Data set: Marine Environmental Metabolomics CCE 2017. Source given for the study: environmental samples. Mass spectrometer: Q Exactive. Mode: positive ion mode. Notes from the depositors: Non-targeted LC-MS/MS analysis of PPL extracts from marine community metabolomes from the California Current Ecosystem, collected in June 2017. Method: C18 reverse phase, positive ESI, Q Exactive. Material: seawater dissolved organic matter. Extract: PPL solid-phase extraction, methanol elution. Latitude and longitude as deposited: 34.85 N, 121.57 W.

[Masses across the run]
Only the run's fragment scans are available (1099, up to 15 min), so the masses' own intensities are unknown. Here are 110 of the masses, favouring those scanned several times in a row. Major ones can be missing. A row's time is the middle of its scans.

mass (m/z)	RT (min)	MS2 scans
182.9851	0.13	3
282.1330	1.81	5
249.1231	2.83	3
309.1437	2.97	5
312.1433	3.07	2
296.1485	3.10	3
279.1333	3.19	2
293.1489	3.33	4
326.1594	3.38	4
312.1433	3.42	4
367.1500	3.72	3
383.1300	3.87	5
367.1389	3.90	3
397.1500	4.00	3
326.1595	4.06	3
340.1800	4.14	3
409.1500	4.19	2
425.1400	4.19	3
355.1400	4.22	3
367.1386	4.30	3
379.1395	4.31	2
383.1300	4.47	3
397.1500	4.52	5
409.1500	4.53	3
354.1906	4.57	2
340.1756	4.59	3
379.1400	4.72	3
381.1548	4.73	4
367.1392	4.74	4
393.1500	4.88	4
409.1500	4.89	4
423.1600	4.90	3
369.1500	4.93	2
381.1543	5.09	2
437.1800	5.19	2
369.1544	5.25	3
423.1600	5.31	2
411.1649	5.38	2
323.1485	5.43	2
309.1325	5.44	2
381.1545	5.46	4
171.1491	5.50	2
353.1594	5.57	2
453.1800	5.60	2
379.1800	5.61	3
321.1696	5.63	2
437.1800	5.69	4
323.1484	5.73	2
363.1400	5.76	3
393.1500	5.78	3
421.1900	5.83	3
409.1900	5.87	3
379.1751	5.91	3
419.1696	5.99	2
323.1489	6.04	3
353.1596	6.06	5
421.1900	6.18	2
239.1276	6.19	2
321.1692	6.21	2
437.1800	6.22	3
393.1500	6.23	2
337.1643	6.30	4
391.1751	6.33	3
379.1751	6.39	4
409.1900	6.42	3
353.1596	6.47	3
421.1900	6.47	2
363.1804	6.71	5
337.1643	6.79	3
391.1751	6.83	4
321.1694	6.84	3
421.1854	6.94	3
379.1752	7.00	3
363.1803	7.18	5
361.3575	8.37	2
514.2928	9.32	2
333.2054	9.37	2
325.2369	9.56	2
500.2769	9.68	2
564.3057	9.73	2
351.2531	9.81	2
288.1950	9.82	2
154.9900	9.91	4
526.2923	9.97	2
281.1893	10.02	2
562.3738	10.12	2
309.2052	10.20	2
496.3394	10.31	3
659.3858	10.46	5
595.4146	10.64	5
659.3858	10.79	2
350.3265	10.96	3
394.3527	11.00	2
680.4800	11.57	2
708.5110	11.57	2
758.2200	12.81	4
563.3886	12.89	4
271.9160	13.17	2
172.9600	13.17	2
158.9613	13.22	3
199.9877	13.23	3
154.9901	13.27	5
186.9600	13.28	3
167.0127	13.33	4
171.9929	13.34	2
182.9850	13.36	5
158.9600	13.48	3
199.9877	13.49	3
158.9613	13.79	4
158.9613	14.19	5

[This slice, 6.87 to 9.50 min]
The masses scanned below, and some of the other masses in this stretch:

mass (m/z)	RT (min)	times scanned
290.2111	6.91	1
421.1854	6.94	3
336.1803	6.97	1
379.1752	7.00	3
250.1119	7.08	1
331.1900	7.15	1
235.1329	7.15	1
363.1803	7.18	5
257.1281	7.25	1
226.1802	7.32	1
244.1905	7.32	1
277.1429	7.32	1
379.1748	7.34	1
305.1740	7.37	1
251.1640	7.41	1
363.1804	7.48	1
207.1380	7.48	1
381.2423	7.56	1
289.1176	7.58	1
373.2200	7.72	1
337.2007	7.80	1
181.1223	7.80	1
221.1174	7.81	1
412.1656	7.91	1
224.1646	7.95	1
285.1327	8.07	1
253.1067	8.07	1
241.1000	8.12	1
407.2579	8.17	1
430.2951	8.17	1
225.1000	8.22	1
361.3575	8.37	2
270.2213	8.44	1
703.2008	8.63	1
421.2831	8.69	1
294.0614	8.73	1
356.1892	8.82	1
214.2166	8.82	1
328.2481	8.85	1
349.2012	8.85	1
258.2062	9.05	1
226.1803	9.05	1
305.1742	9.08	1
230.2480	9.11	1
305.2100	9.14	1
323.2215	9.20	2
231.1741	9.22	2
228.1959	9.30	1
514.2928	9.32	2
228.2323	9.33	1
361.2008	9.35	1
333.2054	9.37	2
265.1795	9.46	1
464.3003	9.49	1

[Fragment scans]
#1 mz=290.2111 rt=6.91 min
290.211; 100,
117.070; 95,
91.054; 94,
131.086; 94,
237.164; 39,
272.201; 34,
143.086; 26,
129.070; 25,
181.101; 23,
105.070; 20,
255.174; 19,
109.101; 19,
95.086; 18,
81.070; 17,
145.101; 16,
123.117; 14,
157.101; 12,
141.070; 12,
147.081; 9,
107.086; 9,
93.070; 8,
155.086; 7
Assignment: The ion is C18H28NO2+.
Peak formulas, by exact mass: 290.211 = C18H28NO2+ (precursor); 272.201 = C18H26NO+ loss of H2O; 255.174 = C18H23O+ loss of H2O + NH3; 237.164 = C18H21+ loss of 2 H2O + NH3; 157.101 = C12H13+ loss of C6H15NO2; 155.086 = C12H11+; 147.081 = C10H11O+ loss of C8H17NO; 145.101 = C11H13+ loss of C7H15NO2; 143.086 = C11H11+ loss of C7H17NO2; 141.070 = C11H9+; 131.086 = C10H11+ loss of C8H17NO2; 129.070 = C10H9+ loss of C8H19NO2; 123.117 = C9H15+ loss of C9H13NO2; 117.070 = C9H9+ loss of C9H19NO2; 109.101 = C8H13+ loss of C10H15NO2; 107.086 = C8H11+ loss of C10H17NO2; 105.070 = C8H9+ loss of C10H19NO2; 95.086 = C7H11+ loss of C11H17NO2; 93.070 = C7H9+ loss of C11H19NO2; 91.054 = C7H7+ loss of C11H21NO2; 81.070 = C6H9+

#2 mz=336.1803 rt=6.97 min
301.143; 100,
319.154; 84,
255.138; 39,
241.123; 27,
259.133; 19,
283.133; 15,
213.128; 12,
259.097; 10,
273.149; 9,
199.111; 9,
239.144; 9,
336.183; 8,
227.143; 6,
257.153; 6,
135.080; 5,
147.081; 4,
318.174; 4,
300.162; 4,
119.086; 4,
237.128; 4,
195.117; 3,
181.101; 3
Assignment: Likely formula C18H22O5 ([M+NH4]+, ion C18H26NO5+).
Peak formulas, by exact mass: 336.183 = C18H26NO5+ (precursor); 319.154 = C18H23O5+ loss of NH3; 301.143 = C18H21O4+ loss of H2O + NH3; 283.133 = C18H19O3+ loss of 2 H2O + NH3; 273.149 = C17H21O3+ loss of CH5NO2; 259.133 = C16H19O3+ loss of C2H7NO2; 259.097 = C15H15O4+; 257.153 = C17H21O2+ loss of CH5NO3; 255.138 = C17H19O2+; 241.123 = C16H17O2+; 239.144 = C17H19O+; 227.143 = C16H19O+ loss of C2H7NO4; 213.128 = C15H17O+ loss of C3H9NO4; 199.111 = C14H15O+ loss of C4H11NO4; 147.081 = C10H11O+ loss of C8H15NO4; 135.080 = C9H11O+

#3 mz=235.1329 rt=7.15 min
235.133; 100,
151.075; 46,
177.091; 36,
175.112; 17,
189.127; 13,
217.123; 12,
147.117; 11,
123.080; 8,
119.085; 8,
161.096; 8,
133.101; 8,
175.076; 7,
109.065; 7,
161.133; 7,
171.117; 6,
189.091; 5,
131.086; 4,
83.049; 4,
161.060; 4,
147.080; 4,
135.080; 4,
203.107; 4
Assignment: Likely formula C14H18O3 ([M+H]+, ion C14H19O3+).
Peak formulas, by exact mass: 235.133 = C14H19O3+ (precursor); 217.123 = C14H17O2+ loss of H2O; 203.107 = C13H15O2+ loss of CH4O; 189.127 = C13H17O+ loss of CH2O2; 189.091 = C12H13O2+ loss of C2H6O; 177.091 = C11H13O2+ loss of C3H6O; 175.112 = C12H15O+ loss of C2H4O2; 175.076 = C11H11O2+ loss of C3H8O; 171.117 = C13H15+ loss of CH2O2 + H2O; 161.133 = C12H17+ loss of C2H2O3; 161.096 = C11H13O+ loss of C3H6O2; 161.060 = C10H9O2+ loss of C4H10O; 151.075 = C9H11O2+ loss of C5H8O; 147.117 = C11H15+ loss of C3H4O3; 147.080 = C10H11O+ loss of C4H8O2; 135.080 = C9H11O+ loss of C5H8O2; 133.101 = C10H13+ loss of C4H6O3; 131.086 = C10H11+ loss of C4H8O3; 123.080 = C8H11O+ loss of C6H8O2; 119.085 = C9H11+ loss of C5H8O3; 109.065 = C7H9O+ loss of C7H10O2; 83.049 = C5H7O+ loss of C9H12O2

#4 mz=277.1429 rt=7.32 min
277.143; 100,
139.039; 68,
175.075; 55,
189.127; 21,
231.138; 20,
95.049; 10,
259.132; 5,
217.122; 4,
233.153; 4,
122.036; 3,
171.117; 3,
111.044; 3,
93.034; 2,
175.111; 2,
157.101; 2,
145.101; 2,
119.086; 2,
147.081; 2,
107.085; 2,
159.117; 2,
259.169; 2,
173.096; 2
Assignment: The ion is C16H21O4+.
Peak formulas, by exact mass: 277.143 = C16H21O4+ (precursor); 259.132 = C16H19O3+ loss of H2O; 233.153 = C15H21O2+ loss of CO2; 231.138 = C15H19O2+ loss of CH2O2; 217.122 = C14H17O2+ loss of C2H4O2; 189.127 = C13H17O+ loss of C3H4O3; 175.075 = C11H11O2+ loss of C5H10O2; 171.117 = C13H15+ loss of C3H6O4; 139.039 = C7H7O3+ loss of C9H14O; 95.049 = C6H7O+ loss of C10H14O3

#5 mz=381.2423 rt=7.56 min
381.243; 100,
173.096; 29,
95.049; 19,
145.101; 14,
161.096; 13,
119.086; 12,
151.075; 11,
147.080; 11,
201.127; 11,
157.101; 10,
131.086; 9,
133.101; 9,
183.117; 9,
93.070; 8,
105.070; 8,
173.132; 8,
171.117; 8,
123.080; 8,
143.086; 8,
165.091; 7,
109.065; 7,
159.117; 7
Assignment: The ion is C25H33O3+.
Peak formulas, by exact mass: 381.243 = C25H33O3+ (precursor); 201.127 = C14H17O+ loss of C11H16O2; 183.117 = C14H15+ loss of C11H18O3; 173.132 = C13H17+; 173.096 = C12H13O+; 171.117 = C13H15+; 165.091 = C10H13O2+; 161.096 = C11H13O+; 159.117 = C12H15+; 157.101 = C12H13+; 151.075 = C9H11O2+; 147.080 = C10H11O+; 145.101 = C11H13+; 143.086 = C11H11+; 133.101 = C10H13+; 131.086 = C10H11+; 123.080 = C8H11O+; 119.086 = C9H11+; 109.065 = C7H9O+; 105.070 = C8H9+; 95.049 = C6H7O+; 93.070 = C7H9+

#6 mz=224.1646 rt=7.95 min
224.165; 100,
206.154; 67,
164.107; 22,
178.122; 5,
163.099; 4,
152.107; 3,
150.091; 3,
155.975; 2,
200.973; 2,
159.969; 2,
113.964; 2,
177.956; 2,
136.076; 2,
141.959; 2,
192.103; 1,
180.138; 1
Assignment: Likely formula C13H21NO2 ([M+H]+, ion C13H22NO2+).
Peak formulas, by exact mass: 224.165 = C13H22NO2+ (precursor); 206.154 = C13H20NO+ loss of H2O; 178.122 = C11H16NO+ loss of C2H6O; 164.107 = C10H14NO+ loss of C3H8O; 152.107 = C9H14NO+ loss of C4H8O

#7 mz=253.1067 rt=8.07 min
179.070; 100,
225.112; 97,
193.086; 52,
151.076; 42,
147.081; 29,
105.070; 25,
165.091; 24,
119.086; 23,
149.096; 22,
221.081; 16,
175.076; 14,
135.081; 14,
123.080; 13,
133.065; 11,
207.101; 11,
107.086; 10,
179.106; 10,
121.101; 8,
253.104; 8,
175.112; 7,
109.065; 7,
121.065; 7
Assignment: The ion is C13H17O5+.
Peak formulas, by exact mass: 225.112 = C12H17O4+ loss of CO; 221.081 = C12H13O4+ loss of CH4O; 207.101 = C12H15O3+ loss of CH2O2; 193.086 = C11H13O3+ loss of C2H4O2; 179.070 = C10H11O3+ loss of C3H6O2; 175.112 = C12H15O+ loss of CH2O4; 175.076 = C11H11O2+ loss of C2H6O3; 165.091 = C10H13O2+ loss of C3H4O3; 151.076 = C9H11O2+ loss of C4H6O3; 149.096 = C10H13O+ loss of C3H4O4; 147.081 = C10H11O+ loss of C3H6O4; 135.081 = C9H11O+ loss of C4H6O4; 133.065 = C9H9O+ loss of C4H8O4; 123.080 = C8H11O+ loss of C5H6O4; 121.101 = C9H13+ loss of C4H4O5; 121.065 = C8H9O+ loss of C5H8O4; 119.086 = C9H11+ loss of C4H6O5; 109.065 = C7H9O+ loss of C6H8O4; 107.086 = C8H11+ loss of C5H6O5; 105.070 = C8H9+ loss of C5H8O5

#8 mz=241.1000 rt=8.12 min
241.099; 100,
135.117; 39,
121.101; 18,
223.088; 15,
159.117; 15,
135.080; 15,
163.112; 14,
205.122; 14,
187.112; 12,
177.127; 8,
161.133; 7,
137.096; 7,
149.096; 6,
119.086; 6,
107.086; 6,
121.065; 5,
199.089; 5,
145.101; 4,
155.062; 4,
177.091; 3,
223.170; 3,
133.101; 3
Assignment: The ion is C13H18ClO2+.
Peak formulas, by exact mass: 241.099 = C13H18ClO2+ (precursor); 223.088 = C13H16ClO+ loss of H2O; 205.122 = C13H17O2+ loss of HCl; 199.089 = C11H16ClO+ loss of C2H2O; 187.112 = C13H15O+; 177.127 = C12H17O+ loss of CHClO; 177.091 = C11H13O2+ loss of C2H5Cl; 163.112 = C11H15O+ loss of C2H3ClO; 161.133 = C12H17+ loss of CHClO2; 159.117 = C12H15+ loss of CH3ClO2; 155.062 = C9H12Cl+ loss of C4H6O2; 149.096 = C10H13O+ loss of C3H5ClO; 145.101 = C11H13+ loss of C2H5ClO2; 137.096 = C9H13O+ loss of C4H5ClO; 135.117 = C10H15+ loss of C3H3ClO2; 135.080 = C9H11O+ loss of C4H7ClO; 133.101 = C10H13+ loss of C3H5ClO2; 121.101 = C9H13+ loss of C4H5ClO2; 121.065 = C8H9O+ loss of C5H9ClO; 119.086 = C9H11+ loss of C4H7ClO2; 107.086 = C8H11+ loss of C5H7ClO2

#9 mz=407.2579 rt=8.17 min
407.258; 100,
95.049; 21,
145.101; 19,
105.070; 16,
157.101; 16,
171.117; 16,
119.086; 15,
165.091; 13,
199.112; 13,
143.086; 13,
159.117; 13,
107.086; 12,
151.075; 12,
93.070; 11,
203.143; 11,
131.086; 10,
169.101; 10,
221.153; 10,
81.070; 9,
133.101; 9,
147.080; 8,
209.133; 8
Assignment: Tentative composition C27H35O3+.
Peak formulas, by exact mass: 407.258 = C27H35O3+ (precursor); 221.153 = C14H21O2+ loss of C13H14O; 209.133 = C16H17+ loss of C11H18O3; 203.143 = C14H19O+; 199.112 = C14H15O+; 171.117 = C13H15+; 169.101 = C13H13+; 165.091 = C10H13O2+; 159.117 = C12H15+; 157.101 = C12H13+; 151.075 = C9H11O2+; 147.080 = C10H11O+; 145.101 = C11H13+; 143.086 = C11H11+; 133.101 = C10H13+; 131.086 = C10H11+; 119.086 = C9H11+; 107.086 = C8H11+; 105.070 = C8H9+; 95.049 = C6H7O+; 93.070 = C7H9+; 81.070 = C6H9+

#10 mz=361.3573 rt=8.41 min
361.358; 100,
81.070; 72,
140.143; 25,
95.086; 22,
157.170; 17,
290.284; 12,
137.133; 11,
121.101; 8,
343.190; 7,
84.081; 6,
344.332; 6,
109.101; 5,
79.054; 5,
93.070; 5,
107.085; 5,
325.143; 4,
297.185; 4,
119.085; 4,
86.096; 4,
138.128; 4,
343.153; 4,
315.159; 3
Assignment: Likely formula C24H44N2 ([M+H]+, ion C24H45N2+).
Structure candidates for C24H44N2 [M+H]+, most likely first: CC(C)=CCCC(C)=CCCC(C)=CCN(CC=C(C)C)CCCCN (in silico) (0.21); none of these (0.79)
Peak formulas, by exact mass: 361.358 = C24H45N2+ (precursor); 344.332 = C24H42N+ loss of NH3; 290.284 = C20H36N+ loss of C4H9N; 157.170 = C9H21N2+; 140.143 = C9H18N+; 138.128 = C9H16N+; 137.133 = C10H17+; 121.101 = C9H13+; 119.085 = C9H11+; 109.101 = C8H13+; 107.085 = C8H11+; 95.086 = C7H11+; 93.070 = C7H9+; 86.096 = C5H12N+; 84.081 = C5H10N+; 81.070 = C6H9+; 79.054 = C6H7+

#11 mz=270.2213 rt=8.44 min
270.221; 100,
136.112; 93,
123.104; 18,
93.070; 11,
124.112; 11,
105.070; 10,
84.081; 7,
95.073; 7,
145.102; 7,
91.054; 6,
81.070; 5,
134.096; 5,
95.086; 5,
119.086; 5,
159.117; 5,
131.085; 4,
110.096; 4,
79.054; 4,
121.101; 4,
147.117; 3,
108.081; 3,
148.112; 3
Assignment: The ion is C19H28N+.
Peak formulas, by exact mass: 270.221 = C19H28N+ (precursor); 159.117 = C12H15+ loss of C7H13N; 145.102 = C11H13+ loss of C8H15N; 136.112 = C9H14N+ loss of C10H14; 134.096 = C9H12N+ loss of C10H16; 131.085 = C10H11+ loss of C9H17N; 124.112 = C8H14N+ loss of C11H14; 119.086 = C9H11+ loss of C10H17N; 110.096 = C7H12N+ loss of C12H16; 105.070 = C8H9+ loss of C11H19N; 95.086 = C7H11+ loss of C12H17N; 93.070 = C7H9+ loss of C12H19N; 91.054 = C7H7+ loss of C12H21N; 84.081 = C5H10N+ loss of C14H18; 81.070 = C6H9+ loss of C13H19N; 79.054 = C6H7+ loss of C13H21N

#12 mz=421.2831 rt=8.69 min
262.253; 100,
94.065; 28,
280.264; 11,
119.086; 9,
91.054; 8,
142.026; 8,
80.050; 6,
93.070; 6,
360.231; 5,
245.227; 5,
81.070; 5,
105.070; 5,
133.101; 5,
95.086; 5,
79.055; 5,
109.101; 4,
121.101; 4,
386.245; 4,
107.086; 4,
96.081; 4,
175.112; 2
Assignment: Likely formula C20H41N2O5P ([M+H]+, ion C20H42N2O5P+). Likely class: Organic phosphoric acids and derivatives.
Structure candidates for C20H41N2O5P [M+H]+, most likely first: CCCCCCCCCC=CCCC=CC(O)C(N)COP(=O)(O)OCCN (in silico) (0.16); none of these (0.84)
Peak formulas, by exact mass: 386.245 = C20H37NO4P+ loss of H2O + NH3; 360.231 = C18H35NO4P+ loss of C2H7NO; 280.264 = C18H34NO+ loss of C2H8NO4P; 262.253 = C18H32N+; 245.227 = C18H29+; 142.026 = C2H9NO4P+; 133.101 = C10H13+; 121.101 = C9H13+; 119.086 = C9H11+; 109.101 = C8H13+; 105.070 = C8H9+; 95.086 = C7H11+; 94.065 = C6H8N+; 93.070 = C7H9+; 91.054 = C7H7+; 81.070 = C6H9+; 80.050 = C5H6N+; 79.055 = C6H7+

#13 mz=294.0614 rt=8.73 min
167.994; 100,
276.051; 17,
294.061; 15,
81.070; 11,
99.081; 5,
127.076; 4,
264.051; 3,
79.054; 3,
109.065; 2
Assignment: Level 4: C14H15NO2S2 | [M+H]+.
Peak formulas, by exact mass: 294.061 = C14H16NO2S2+ (precursor); 276.051 = C14H14NOS2+ loss of H2O; 167.994 = C7H6NS2+ loss of C7H10O2; 127.076 = C7H11O2+ loss of C7H5NS2; 99.081 = C6H11O+ loss of C8H5NOS2; 81.070 = C6H9+

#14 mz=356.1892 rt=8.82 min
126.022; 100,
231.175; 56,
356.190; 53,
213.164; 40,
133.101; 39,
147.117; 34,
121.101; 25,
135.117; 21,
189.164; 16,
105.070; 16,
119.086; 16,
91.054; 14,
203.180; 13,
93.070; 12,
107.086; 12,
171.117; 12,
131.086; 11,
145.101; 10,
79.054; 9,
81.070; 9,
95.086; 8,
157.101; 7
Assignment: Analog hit: FA 20:4 amide of taurine | [M+H]+ | delta -56.0626 | -C4H8. Likely C18H29NO4S, observed as [M+H]+. Probably C4H8 fewer (shorter chain); the site is not known. The scaffold is a hypothesis.
Peak formulas, by exact mass: 356.190 = C18H30NO4S+ (precursor); 231.175 = C16H23O+ loss of C2H7NO3S; 213.164 = C16H21+; 203.180 = C15H23+ loss of C3H7NO4S; 189.164 = C14H21+ loss of C4H9NO4S; 171.117 = C13H15+; 157.101 = C12H13+; 147.117 = C11H15+; 145.101 = C11H13+; 135.117 = C10H15+; 133.101 = C10H13+; 131.086 = C10H11+; 126.022 = C2H8NO3S+; 121.101 = C9H13+; 119.086 = C9H11+; 107.086 = C8H11+; 105.070 = C8H9+; 95.086 = C7H11+; 93.070 = C7H9+; 91.054 = C7H7+; 81.070 = C6H9+; 79.054 = C6H7+

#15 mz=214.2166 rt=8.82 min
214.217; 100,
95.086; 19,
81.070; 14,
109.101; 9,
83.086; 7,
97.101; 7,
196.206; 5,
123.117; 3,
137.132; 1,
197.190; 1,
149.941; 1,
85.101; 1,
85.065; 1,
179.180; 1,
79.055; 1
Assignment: Likely formula C13H27NO ([M+H]+, ion C13H28NO+).
Structure candidates for C13H27NO [M+H]+, most likely first: 2-aminotridec-4-en-1-ol, CCCCCCCCC=CCC(N)CO (0.23); 13-aminotridecan-2-one, CC(=O)CCCCCCCCCCCN (0.13); 11-(oxiran-2-yl)undecan-1-amine, NCCCCCCCCCCCC1CO1 (0.08); none of these (0.56)
Peak formulas, by exact mass: 214.217 = C13H28NO+ (precursor); 196.206 = C13H26N+ loss of H2O; 137.132 = C10H17+; 109.101 = C8H13+; 97.101 = C7H13+ loss of C6H15NO; 95.086 = C7H11+; 83.086 = C6H11+ loss of C7H17NO; 81.070 = C6H9+

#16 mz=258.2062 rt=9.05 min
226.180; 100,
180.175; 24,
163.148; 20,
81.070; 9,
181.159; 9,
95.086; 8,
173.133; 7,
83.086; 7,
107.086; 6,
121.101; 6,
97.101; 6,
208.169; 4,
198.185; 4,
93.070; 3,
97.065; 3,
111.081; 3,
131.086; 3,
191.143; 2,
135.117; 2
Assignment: The ion is C14H28NO3+. Likely class: Fatty Acyls.
Peak formulas, by exact mass: 226.180 = C13H24NO2+ loss of CH4O; 208.169 = C13H22NO+; 181.159 = C12H21O+ loss of C2H7NO2; 180.175 = C12H22N+ loss of C2H6O3; 173.133 = C13H17+; 163.148 = C12H19+; 121.101 = C9H13+; 107.086 = C8H11+; 97.101 = C7H13+ loss of C7H15NO3; 95.086 = C7H11+ loss of C7H17NO3; 83.086 = C6H11+ loss of C8H17NO3; 81.070 = C6H9+ loss of C8H19NO3

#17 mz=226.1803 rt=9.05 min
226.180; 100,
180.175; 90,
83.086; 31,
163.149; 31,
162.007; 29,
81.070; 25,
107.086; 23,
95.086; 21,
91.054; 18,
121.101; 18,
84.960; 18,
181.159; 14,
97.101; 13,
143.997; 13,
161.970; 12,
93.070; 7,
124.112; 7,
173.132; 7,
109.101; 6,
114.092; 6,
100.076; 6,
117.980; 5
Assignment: The ion is C13H24NO2+.
Peak formulas, by exact mass: 226.180 = C13H24NO2+ (precursor); 181.159 = C12H21O+ loss of CH3NO; 180.175 = C12H22N+ loss of CH2O2; 173.132 = C13H17+ loss of 2 H2O + NH3; 163.149 = C12H19+ loss of CH5NO2; 124.112 = C8H14N+ loss of C5H10O2; 121.101 = C9H13+ loss of C4H11NO2; 114.092 = C6H12NO+ loss of C7H12O; 109.101 = C8H13+ loss of C5H11NO2; 107.086 = C8H11+ loss of C5H13NO2; 100.076 = C5H10NO+ loss of C8H14O; 97.101 = C7H13+ loss of C6H11NO2; 95.086 = C7H11+ loss of C6H13NO2; 93.070 = C7H9+ loss of C6H15NO2; 91.054 = C7H7+; 83.086 = C6H11+ loss of C7H13NO2; 81.070 = C6H9+ loss of C7H15NO2

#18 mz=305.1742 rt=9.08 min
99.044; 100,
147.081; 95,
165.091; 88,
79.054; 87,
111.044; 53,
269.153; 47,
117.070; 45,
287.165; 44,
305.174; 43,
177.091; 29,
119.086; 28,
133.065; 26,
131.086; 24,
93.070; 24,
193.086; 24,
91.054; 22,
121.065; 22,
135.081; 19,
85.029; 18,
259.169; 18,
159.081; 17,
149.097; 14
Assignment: Level 3: related to the [M+H]+ ion of 4-Androsten-11beta-ol-3,17-dione, CC12CC(O)C3C(CCC4=CC(=O)CCC43C)C1CCC2=O, with +O -CH2 (+1.9793 Da). That gives C18H24O4 ([M+H]+). The formula is firmer than the structure.
Peak formulas, by exact mass: 305.174 = C18H25O4+ (precursor); 177.091 = C11H13O2+ loss of C7H12O2; 165.091 = C10H13O2+ loss of C8H12O2; 159.081 = C11H11O+ loss of C7H14O3; 149.097 = C10H13O+ loss of C8H12O3; 147.081 = C10H11O+ loss of C8H14O3; 135.081 = C9H11O+ loss of C9H14O3; 133.065 = C9H9O+ loss of C9H16O3; 131.086 = C10H11+ loss of C8H14O4; 121.065 = C8H9O+ loss of C10H16O3; 119.086 = C9H11+ loss of C9H14O4; 117.070 = C9H9+ loss of C9H16O4; 111.044 = C6H7O2+ loss of C12H18O2; 99.044 = C5H7O2+; 93.070 = C7H9+; 91.054 = C7H7+; 85.029 = C4H5O2+; 79.054 = C6H7+

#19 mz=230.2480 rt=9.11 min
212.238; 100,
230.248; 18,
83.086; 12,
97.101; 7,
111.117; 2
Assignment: Likely formula C14H31NO ([M+H]+, ion C14H32NO+).
Peak formulas, by exact mass: 230.248 = C14H32NO+ (precursor); 212.238 = C14H30N+ loss of H2O; 97.101 = C7H13+; 83.086 = C6H11+

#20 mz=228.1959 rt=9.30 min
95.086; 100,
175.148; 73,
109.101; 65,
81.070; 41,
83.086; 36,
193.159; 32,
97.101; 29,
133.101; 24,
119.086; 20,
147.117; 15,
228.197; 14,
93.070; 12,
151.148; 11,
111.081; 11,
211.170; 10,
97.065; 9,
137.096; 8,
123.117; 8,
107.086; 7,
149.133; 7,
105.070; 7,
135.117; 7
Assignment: The ion is C13H26NO2+. Likely class: Fatty Acyls.
Peak formulas, by exact mass: 228.197 = C13H26NO2+ (precursor); 211.170 = C13H23O2+ loss of NH3; 193.159 = C13H21O+ loss of H2O + NH3; 175.148 = C13H19+ loss of 2 H2O + NH3; 151.148 = C11H19+ loss of C2H7NO2; 149.133 = C11H17+; 147.117 = C11H15+; 135.117 = C10H15+; 133.101 = C10H13+; 123.117 = C9H15+ loss of C4H11NO2; 119.086 = C9H11+; 111.081 = C7H11O+ loss of C6H15NO; 109.101 = C8H13+ loss of C5H13NO2; 107.086 = C8H11+; 105.070 = C8H9+; 97.101 = C7H13+ loss of C6H13NO2; 97.065 = C6H9O+ loss of C7H17NO; 95.086 = C7H11+ loss of C6H15NO2; 93.070 = C7H9+; 83.086 = C6H11+ loss of C7H15NO2; 81.070 = C6H9+ loss of C7H17NO2

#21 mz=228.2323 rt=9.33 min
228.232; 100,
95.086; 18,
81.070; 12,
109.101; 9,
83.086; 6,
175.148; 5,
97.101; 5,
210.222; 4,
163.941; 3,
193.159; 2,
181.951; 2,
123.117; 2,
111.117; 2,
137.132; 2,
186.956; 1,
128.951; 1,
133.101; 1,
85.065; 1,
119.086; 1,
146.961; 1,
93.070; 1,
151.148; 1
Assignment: Likely formula C14H29NO ([M+H]+, ion C14H30NO+).
Peak formulas, by exact mass: 228.232 = C14H30NO+ (precursor); 210.222 = C14H28N+ loss of H2O; 151.148 = C11H19+; 123.117 = C9H15+; 111.117 = C8H15+ loss of C6H15NO; 109.101 = C8H13+; 97.101 = C7H13+ loss of C7H17NO; 95.086 = C7H11+; 93.070 = C7H9+; 85.065 = C5H9O+ loss of C9H21N; 83.086 = C6H11+ loss of C8H19NO; 81.070 = C6H9+

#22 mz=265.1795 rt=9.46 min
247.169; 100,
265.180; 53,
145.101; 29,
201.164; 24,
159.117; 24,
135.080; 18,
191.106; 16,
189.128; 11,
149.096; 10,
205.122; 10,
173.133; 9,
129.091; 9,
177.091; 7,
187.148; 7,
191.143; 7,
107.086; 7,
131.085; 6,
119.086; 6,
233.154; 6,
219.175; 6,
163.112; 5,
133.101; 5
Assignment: The ion is C16H25O3+.
Peak formulas, by exact mass: 265.180 = C16H25O3+ (precursor); 247.169 = C16H23O2+ loss of H2O; 233.154 = C15H21O2+ loss of CH4O; 219.175 = C15H23O+ loss of CH2O2; 205.122 = C13H17O2+ loss of C3H8O; 201.164 = C15H21+ loss of CH2O2 + H2O; 191.143 = C13H19O+ loss of C3H6O2; 191.106 = C12H15O2+ loss of C4H10O; 189.128 = C13H17O+ loss of C3H8O2; 187.148 = C14H19+ loss of C2H6O3; 177.091 = C11H13O2+ loss of C5H12O; 173.133 = C13H17+ loss of C3H8O3; 163.112 = C11H15O+ loss of C5H10O2; 159.117 = C12H15+ loss of C4H10O3; 149.096 = C10H13O+ loss of C6H12O2; 145.101 = C11H13+ loss of C5H12O3; 135.080 = C9H11O+ loss of C7H14O2; 133.101 = C10H13+ loss of C6H12O3; 131.085 = C10H11+ loss of C6H14O3; 129.091 = C7H13O2+ loss of C9H12O; 119.086 = C9H11+ loss of C7H14O3; 107.086 = C8H11+ loss of C8H14O3

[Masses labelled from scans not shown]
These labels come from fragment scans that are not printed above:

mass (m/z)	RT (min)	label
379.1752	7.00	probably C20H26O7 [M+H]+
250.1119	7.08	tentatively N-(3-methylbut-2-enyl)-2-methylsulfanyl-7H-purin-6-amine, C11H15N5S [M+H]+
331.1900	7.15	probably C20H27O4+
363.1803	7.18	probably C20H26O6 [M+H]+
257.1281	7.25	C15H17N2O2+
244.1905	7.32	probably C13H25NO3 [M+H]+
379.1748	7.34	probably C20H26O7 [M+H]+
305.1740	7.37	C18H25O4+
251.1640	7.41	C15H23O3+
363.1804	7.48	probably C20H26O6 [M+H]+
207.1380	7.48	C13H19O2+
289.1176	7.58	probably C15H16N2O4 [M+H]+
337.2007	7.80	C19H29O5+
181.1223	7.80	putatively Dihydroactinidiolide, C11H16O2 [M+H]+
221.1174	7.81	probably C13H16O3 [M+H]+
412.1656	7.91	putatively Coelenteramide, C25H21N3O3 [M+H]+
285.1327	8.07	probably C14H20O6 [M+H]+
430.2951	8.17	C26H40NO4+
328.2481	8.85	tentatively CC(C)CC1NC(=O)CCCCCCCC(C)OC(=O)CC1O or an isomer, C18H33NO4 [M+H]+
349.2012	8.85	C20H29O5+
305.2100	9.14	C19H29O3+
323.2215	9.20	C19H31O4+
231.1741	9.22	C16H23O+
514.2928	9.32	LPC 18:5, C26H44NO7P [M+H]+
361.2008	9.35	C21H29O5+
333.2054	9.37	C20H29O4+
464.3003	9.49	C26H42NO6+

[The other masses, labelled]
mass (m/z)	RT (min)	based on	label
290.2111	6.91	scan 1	C18H28NO2+
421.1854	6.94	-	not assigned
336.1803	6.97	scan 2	probably C18H22O5 [M+NH4]+
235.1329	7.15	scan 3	probably C14H18O3 [M+H]+
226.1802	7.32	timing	probably [M+H-H2O]+ of the molecule that gives 244.1905 (C13H25NO3)
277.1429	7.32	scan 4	C16H21O4+
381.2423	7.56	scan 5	C25H33O3+
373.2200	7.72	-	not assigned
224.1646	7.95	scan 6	probably C13H21NO2 [M+H]+
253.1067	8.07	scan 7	C13H17O5+
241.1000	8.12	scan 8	C13H18ClO2+
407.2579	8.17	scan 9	tentatively C27H35O3+
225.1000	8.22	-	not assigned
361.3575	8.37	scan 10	probably C24H44N2 [M+H]+
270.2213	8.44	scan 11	C19H28N+
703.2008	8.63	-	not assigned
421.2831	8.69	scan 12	probably C20H41N2O5P [M+H]+
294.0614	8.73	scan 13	probably C14H15NO2S2 [M+H]+
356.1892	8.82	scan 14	probably C18H29NO4S [M+H]+
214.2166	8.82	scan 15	probably C13H27NO [M+H]+
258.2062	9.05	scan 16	C14H28NO3+
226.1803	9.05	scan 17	C13H24NO2+
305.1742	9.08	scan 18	probably C18H24O4 [M+H]+
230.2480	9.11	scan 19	probably C14H31NO [M+H]+
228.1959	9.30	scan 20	C13H26NO2+
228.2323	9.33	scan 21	probably C14H29NO [M+H]+
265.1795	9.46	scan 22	C16H25O3+

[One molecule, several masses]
- At 7.32 min, 2 masses probably come from one molecule, C13H25NO3: 244.1905 [M+H]+ and 226.1802 [M+H-H2O]+.